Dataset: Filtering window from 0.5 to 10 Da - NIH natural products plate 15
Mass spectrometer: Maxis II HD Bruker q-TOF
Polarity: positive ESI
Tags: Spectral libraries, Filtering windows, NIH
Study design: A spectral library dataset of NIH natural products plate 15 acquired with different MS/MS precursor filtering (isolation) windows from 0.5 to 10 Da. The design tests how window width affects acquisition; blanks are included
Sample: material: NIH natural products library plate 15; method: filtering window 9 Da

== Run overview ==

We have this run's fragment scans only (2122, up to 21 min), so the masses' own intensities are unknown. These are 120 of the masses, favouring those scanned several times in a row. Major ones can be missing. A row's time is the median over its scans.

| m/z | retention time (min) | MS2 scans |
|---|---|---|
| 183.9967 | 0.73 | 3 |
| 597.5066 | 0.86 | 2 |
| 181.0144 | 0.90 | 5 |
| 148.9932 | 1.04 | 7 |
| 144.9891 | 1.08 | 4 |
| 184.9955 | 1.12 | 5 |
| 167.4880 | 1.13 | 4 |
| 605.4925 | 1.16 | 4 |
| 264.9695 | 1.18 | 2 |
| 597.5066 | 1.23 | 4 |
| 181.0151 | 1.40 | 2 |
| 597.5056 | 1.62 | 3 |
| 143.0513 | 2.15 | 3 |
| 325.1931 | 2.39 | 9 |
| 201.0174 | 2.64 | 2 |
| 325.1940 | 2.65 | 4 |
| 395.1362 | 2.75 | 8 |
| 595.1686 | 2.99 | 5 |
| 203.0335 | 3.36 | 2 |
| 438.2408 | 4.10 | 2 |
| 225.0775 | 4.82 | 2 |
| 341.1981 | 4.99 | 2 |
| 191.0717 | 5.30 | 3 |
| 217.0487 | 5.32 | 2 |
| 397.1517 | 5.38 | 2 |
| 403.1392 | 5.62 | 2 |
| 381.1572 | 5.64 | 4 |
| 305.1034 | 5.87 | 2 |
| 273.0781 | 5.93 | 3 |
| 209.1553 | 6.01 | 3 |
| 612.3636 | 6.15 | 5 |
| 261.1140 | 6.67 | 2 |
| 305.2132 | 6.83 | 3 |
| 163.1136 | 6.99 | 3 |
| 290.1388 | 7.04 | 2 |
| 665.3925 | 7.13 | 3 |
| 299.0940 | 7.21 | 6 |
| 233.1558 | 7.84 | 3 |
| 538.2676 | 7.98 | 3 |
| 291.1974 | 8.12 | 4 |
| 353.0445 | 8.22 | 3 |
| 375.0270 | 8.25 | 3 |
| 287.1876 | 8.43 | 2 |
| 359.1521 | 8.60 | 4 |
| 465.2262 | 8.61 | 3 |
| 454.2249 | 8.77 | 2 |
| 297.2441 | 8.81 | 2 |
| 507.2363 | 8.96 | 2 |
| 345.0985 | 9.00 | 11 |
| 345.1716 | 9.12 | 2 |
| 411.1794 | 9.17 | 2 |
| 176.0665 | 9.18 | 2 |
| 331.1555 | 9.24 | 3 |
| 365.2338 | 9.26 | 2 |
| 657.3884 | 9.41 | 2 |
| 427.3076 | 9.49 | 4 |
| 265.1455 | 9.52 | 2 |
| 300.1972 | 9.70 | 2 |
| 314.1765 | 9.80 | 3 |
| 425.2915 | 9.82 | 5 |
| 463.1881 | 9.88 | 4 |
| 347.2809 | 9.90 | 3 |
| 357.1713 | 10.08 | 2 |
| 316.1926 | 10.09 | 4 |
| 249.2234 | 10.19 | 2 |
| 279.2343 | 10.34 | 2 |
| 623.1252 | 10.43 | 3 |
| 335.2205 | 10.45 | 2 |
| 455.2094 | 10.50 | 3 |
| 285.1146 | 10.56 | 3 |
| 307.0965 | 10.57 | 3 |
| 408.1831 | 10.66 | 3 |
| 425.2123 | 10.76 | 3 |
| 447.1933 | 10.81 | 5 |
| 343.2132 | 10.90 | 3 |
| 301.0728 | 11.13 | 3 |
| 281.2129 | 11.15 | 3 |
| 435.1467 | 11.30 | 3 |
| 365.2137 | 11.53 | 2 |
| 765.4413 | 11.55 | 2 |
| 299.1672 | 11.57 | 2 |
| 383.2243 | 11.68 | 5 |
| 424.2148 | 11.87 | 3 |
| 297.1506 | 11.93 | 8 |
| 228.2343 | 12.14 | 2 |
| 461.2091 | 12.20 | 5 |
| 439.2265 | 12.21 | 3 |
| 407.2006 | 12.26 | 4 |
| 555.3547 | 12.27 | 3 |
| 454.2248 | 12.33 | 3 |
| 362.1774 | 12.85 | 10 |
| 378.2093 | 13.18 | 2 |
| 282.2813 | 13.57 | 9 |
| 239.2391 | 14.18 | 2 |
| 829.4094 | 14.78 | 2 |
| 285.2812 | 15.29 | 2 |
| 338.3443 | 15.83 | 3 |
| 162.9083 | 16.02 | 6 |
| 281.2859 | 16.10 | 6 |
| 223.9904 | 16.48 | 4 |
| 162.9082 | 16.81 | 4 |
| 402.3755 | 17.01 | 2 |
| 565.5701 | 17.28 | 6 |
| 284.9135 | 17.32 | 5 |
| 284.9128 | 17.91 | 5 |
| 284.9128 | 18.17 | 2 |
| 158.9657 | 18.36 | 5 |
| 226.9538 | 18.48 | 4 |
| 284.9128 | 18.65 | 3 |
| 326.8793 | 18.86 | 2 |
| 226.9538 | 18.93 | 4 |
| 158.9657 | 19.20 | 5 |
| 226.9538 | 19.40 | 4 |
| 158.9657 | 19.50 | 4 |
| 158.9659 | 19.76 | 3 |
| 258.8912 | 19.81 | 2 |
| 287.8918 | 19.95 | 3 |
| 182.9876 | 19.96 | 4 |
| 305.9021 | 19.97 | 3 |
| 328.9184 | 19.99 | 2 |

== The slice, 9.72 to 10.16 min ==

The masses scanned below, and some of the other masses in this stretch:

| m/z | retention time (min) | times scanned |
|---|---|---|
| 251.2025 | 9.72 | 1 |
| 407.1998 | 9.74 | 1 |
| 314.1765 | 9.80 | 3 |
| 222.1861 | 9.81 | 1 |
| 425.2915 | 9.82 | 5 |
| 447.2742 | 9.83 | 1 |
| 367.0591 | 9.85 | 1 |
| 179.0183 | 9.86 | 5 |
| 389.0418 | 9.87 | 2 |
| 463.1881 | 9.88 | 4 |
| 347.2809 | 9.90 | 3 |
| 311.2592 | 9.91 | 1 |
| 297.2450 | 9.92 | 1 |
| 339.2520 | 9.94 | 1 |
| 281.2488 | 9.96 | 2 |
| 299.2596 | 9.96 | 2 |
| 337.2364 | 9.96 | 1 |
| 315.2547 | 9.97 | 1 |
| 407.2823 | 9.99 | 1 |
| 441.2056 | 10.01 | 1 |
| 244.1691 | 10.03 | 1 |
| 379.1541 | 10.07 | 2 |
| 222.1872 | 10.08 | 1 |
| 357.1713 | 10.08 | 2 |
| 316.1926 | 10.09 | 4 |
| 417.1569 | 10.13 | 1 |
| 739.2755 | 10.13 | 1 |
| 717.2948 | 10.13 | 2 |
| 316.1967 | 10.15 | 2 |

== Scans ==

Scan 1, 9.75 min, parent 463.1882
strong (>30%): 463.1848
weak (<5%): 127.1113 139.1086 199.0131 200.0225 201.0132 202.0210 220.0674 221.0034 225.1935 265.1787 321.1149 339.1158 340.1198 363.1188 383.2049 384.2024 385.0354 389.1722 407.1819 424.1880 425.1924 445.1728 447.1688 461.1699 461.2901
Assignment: The ion is C23H33ClNaO6+. This ion alone may not settle the call.

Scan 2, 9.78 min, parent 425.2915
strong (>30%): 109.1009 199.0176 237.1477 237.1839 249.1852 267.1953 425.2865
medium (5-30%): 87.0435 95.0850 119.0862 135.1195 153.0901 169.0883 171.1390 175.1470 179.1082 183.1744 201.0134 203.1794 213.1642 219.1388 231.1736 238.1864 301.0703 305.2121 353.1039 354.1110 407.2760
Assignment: By mass alone: 171.1390 C10H19O2+, 119.0862 C9H11+, 109.1009 C8H13+, 95.0850 C7H11+, 87.0435 C4H7O2+.

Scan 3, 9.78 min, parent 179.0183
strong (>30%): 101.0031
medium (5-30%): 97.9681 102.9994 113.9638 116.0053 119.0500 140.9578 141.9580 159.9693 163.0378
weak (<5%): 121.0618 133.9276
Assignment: The ion is C4H12NaO2S2+. A better scan would help confirm this. (p = 0.91).
Peaks: 101.0031 = C2H6NaOS+

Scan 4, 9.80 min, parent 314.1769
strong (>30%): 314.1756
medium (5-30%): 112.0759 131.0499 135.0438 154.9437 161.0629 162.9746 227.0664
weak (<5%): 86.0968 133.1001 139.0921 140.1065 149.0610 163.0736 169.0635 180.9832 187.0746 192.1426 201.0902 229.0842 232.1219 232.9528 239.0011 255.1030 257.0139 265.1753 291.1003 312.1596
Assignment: The ion is C19H24NO3+.

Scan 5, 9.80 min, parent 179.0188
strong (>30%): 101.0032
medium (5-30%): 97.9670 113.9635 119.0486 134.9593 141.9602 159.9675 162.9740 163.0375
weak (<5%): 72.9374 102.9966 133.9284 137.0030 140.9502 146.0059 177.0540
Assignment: The ion is C4H12NaO2S2+. A better scan would help confirm this. (p = 0.91).
Peaks: 101.0032 = C2H6NaOS+

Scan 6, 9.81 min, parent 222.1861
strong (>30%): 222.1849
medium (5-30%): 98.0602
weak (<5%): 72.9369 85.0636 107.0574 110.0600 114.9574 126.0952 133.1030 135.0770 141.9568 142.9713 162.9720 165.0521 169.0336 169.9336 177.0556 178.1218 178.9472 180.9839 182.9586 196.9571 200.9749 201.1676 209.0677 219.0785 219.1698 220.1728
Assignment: Best ion formula, uncertain: C14H24NO+.

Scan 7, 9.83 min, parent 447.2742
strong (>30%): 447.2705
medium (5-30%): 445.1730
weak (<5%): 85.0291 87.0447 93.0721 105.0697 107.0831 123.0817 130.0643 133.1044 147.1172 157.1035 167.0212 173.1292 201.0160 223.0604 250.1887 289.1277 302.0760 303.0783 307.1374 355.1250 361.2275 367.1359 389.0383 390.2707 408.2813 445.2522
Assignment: The ion is C24H40NaO6+. This ion alone may not settle the call.

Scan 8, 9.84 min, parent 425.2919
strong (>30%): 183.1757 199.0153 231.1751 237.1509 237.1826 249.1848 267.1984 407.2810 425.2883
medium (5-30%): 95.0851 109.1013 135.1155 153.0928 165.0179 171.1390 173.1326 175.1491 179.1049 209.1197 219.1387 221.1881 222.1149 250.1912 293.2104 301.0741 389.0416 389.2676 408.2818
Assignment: Best ion formula, uncertain: C24H41O6+. A better scan would help confirm this.

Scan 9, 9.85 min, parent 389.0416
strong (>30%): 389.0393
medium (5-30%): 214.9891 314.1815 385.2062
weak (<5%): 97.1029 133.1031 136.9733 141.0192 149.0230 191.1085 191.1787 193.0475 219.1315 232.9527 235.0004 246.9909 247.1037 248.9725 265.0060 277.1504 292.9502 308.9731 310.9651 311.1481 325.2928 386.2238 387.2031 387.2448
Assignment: Best ion formula, uncertain: C17H15ClNaO7+. This ion alone may not settle the call.

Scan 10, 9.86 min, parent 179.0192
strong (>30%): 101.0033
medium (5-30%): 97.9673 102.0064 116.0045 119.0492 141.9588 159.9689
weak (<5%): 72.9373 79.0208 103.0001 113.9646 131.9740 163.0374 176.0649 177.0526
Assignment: The ion is C4H12NaO2S2+. A better scan would help confirm this. (p = 0.91).
Peaks: 101.0033 = C2H6NaOS+

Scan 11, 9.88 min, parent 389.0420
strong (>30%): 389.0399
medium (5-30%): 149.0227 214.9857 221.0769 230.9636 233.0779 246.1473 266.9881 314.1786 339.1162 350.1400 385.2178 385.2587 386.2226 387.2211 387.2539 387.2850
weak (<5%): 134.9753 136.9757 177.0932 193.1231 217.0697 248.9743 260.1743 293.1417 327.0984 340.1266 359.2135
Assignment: Best ion formula, uncertain: C17H15ClNaO7+. This ion alone may not settle the call.

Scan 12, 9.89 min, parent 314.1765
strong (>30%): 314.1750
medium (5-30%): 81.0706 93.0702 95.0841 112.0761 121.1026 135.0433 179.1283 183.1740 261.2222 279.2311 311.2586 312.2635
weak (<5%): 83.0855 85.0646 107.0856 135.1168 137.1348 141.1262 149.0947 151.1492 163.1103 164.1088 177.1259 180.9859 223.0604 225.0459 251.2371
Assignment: The ion is C19H24NO3+. A better scan would help confirm this.

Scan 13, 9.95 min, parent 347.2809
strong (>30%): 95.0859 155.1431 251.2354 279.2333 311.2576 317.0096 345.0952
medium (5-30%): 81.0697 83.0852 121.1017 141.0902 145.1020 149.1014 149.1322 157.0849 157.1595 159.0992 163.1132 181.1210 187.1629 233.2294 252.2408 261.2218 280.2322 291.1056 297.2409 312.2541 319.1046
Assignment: Neutral losses: 2 H2O to 311.2576. By mass alone: 157.1595 C10H21O+, 145.1020 C11H13+, 121.1017 C9H13+, 95.0859 C7H11+, 83.0852 C6H11+, 81.0697 C6H9+.

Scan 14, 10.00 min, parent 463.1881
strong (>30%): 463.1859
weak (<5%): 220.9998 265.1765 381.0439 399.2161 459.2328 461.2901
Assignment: Ion C23H33ClNaO6+, likely [M+Na]+ of C23H33ClO6; structure open. This ion alone may not settle the call. (p = 0.81).
Peaks: 463.1859 = C23H33ClNaO6+ (precursor) | 399.2161 = C22H32NaO5+ | 265.1765 = C14H26NaO3+ | 220.9998 = C11H6ClO3+

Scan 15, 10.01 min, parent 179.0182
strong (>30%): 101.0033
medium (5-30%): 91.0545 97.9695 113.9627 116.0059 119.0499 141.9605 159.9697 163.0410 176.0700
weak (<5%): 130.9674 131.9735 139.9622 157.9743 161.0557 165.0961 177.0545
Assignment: The ion is C4H12NaO2S2+. A better scan would help confirm this. (p = 0.91).
Peaks: 101.0033 = C2H6NaOS+

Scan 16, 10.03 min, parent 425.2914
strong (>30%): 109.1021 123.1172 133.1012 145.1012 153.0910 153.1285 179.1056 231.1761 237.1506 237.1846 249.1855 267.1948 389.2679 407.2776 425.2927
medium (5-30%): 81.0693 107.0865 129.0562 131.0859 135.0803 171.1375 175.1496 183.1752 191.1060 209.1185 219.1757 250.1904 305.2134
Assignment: Best ion formula, uncertain: C24H41O6+. (p = 0.90).
Peaks: 425.2927 = C24H41O6+ (precursor) | 389.2679 = C24H37O4+ | 267.1948 = C16H27O3+ | 249.1855 = C16H25O2+ | 237.1846 = C15H25O2+ | 219.1757 = C15H23O+ | 209.1185 = C12H17O3+ | 191.1060 = C12H15O2+ | 183.1752 = C12H23O+ | 171.1375 = C10H19O2+ | 153.1285 = C10H17O+ | 153.0910 = C9H13O2+ | 145.1012 = C11H13+ | 135.0803 = C9H11O+ | 133.1012 = C10H13+ | 131.0859 = C10H11+ | 123.1172 = C9H15+ | 109.1021 = C8H13+ | 107.0865 = C8H11+ | 81.0693 = C6H9+

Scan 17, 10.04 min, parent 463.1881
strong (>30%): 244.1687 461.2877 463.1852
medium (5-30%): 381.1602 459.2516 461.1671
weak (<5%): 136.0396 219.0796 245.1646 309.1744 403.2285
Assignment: The ion is C23H33ClNaO6+. This ion alone may not settle the call.

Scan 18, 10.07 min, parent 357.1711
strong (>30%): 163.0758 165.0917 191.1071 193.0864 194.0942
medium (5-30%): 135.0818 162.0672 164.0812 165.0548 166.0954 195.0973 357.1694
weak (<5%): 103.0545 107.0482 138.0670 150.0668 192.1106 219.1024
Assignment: [M+H]+ of C21H24O5; best candidate, uncertain: C=CCc1ccc(OC(C)C(=O)c2ccc(OC)c(OC)c2)c(OC)c1. (p = 0.56). Likely class: Organooxygen compounds.
Possible structures for C21H24O5 [M+H]+ (probability): C=CCc1ccc(OC(C)C(=O)c2ccc(OC)c(OC)c2)c(OC)c1 (56%) | other (44%)
Peaks: 357.1694 = C21H25O5+ (precursor) | 194.0942 = C11H14O3+• | 193.0864 = C11H13O3+ | 191.1071 = C12H15O2+ | 165.0917 = C10H13O2+ | 165.0548 = C9H9O3+ | 163.0758 = C10H11O2+

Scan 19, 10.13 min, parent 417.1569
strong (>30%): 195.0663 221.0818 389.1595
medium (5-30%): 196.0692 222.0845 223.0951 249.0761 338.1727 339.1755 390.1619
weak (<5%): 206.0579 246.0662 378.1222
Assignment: Best ion formula, uncertain: C22H25O8+. (p = 0.80).
Peaks: 389.1595 = C21H25O7+ | 249.0761 = C13H13O5+ | 221.0818 = C12H13O4+ | 195.0663 = C10H11O4+

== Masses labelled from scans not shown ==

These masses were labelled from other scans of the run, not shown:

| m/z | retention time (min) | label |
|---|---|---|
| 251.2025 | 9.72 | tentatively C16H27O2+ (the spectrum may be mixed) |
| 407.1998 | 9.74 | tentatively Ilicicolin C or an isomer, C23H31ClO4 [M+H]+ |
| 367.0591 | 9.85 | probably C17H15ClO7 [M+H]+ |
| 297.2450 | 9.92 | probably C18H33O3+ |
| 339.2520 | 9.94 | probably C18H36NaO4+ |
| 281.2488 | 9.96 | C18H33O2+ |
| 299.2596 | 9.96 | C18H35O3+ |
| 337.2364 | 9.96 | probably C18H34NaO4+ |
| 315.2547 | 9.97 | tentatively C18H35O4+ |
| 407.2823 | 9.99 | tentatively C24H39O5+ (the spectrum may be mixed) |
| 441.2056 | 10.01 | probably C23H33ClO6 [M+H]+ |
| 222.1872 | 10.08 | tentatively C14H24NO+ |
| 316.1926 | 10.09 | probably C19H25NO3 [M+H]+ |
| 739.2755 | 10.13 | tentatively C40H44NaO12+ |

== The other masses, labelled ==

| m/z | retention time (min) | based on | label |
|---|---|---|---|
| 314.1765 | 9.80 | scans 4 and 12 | probably C19H24NO3+ |
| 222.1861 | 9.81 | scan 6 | tentatively C14H24NO+ |
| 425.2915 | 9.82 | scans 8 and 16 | tentatively C24H41O6+ |
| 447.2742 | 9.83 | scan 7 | probably C24H40NaO6+ |
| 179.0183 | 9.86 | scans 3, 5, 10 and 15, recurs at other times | probably C4H12NaO2S2+ (perhaps background, or a peak's tail) |
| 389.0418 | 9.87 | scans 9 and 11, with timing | probably [M+Na]+ of the molecule that gives 367.0591 (C17H15ClO7) |
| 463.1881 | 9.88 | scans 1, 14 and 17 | probably C23H33ClO6 [M+Na]+ |
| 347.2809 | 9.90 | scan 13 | no label |
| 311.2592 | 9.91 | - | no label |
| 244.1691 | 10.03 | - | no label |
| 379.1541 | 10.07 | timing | probably [M+Na]+ of the molecule that gives 357.1713 (tentatively C=CCc1ccc(OC(C)C(=O)c2ccc(OC)c(OC)c2)c(OC)c1) |
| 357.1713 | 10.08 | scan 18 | tentatively C=CCc1ccc(OC(C)C(=O)c2ccc(OC)c(OC)c2)c(OC)c1, C21H24O5 [M+H]+ |
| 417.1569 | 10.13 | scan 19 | tentatively C22H25O8+ |
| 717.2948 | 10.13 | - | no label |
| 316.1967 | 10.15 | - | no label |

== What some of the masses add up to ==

- At 9.85 min, 2 masses probably come from one molecule, C17H15ClO7: 367.0591 [M+H]+ and 389.0418 [M+Na]+.
- At 10.08 min, 2 masses probably come from one molecule, tentatively C=CCc1ccc(OC(C)C(=O)c2ccc(OC)c(OC)c2)c(OC)c1 (C21H24O5): 357.1713 [M+H]+ and 379.1541 [M+Na]+.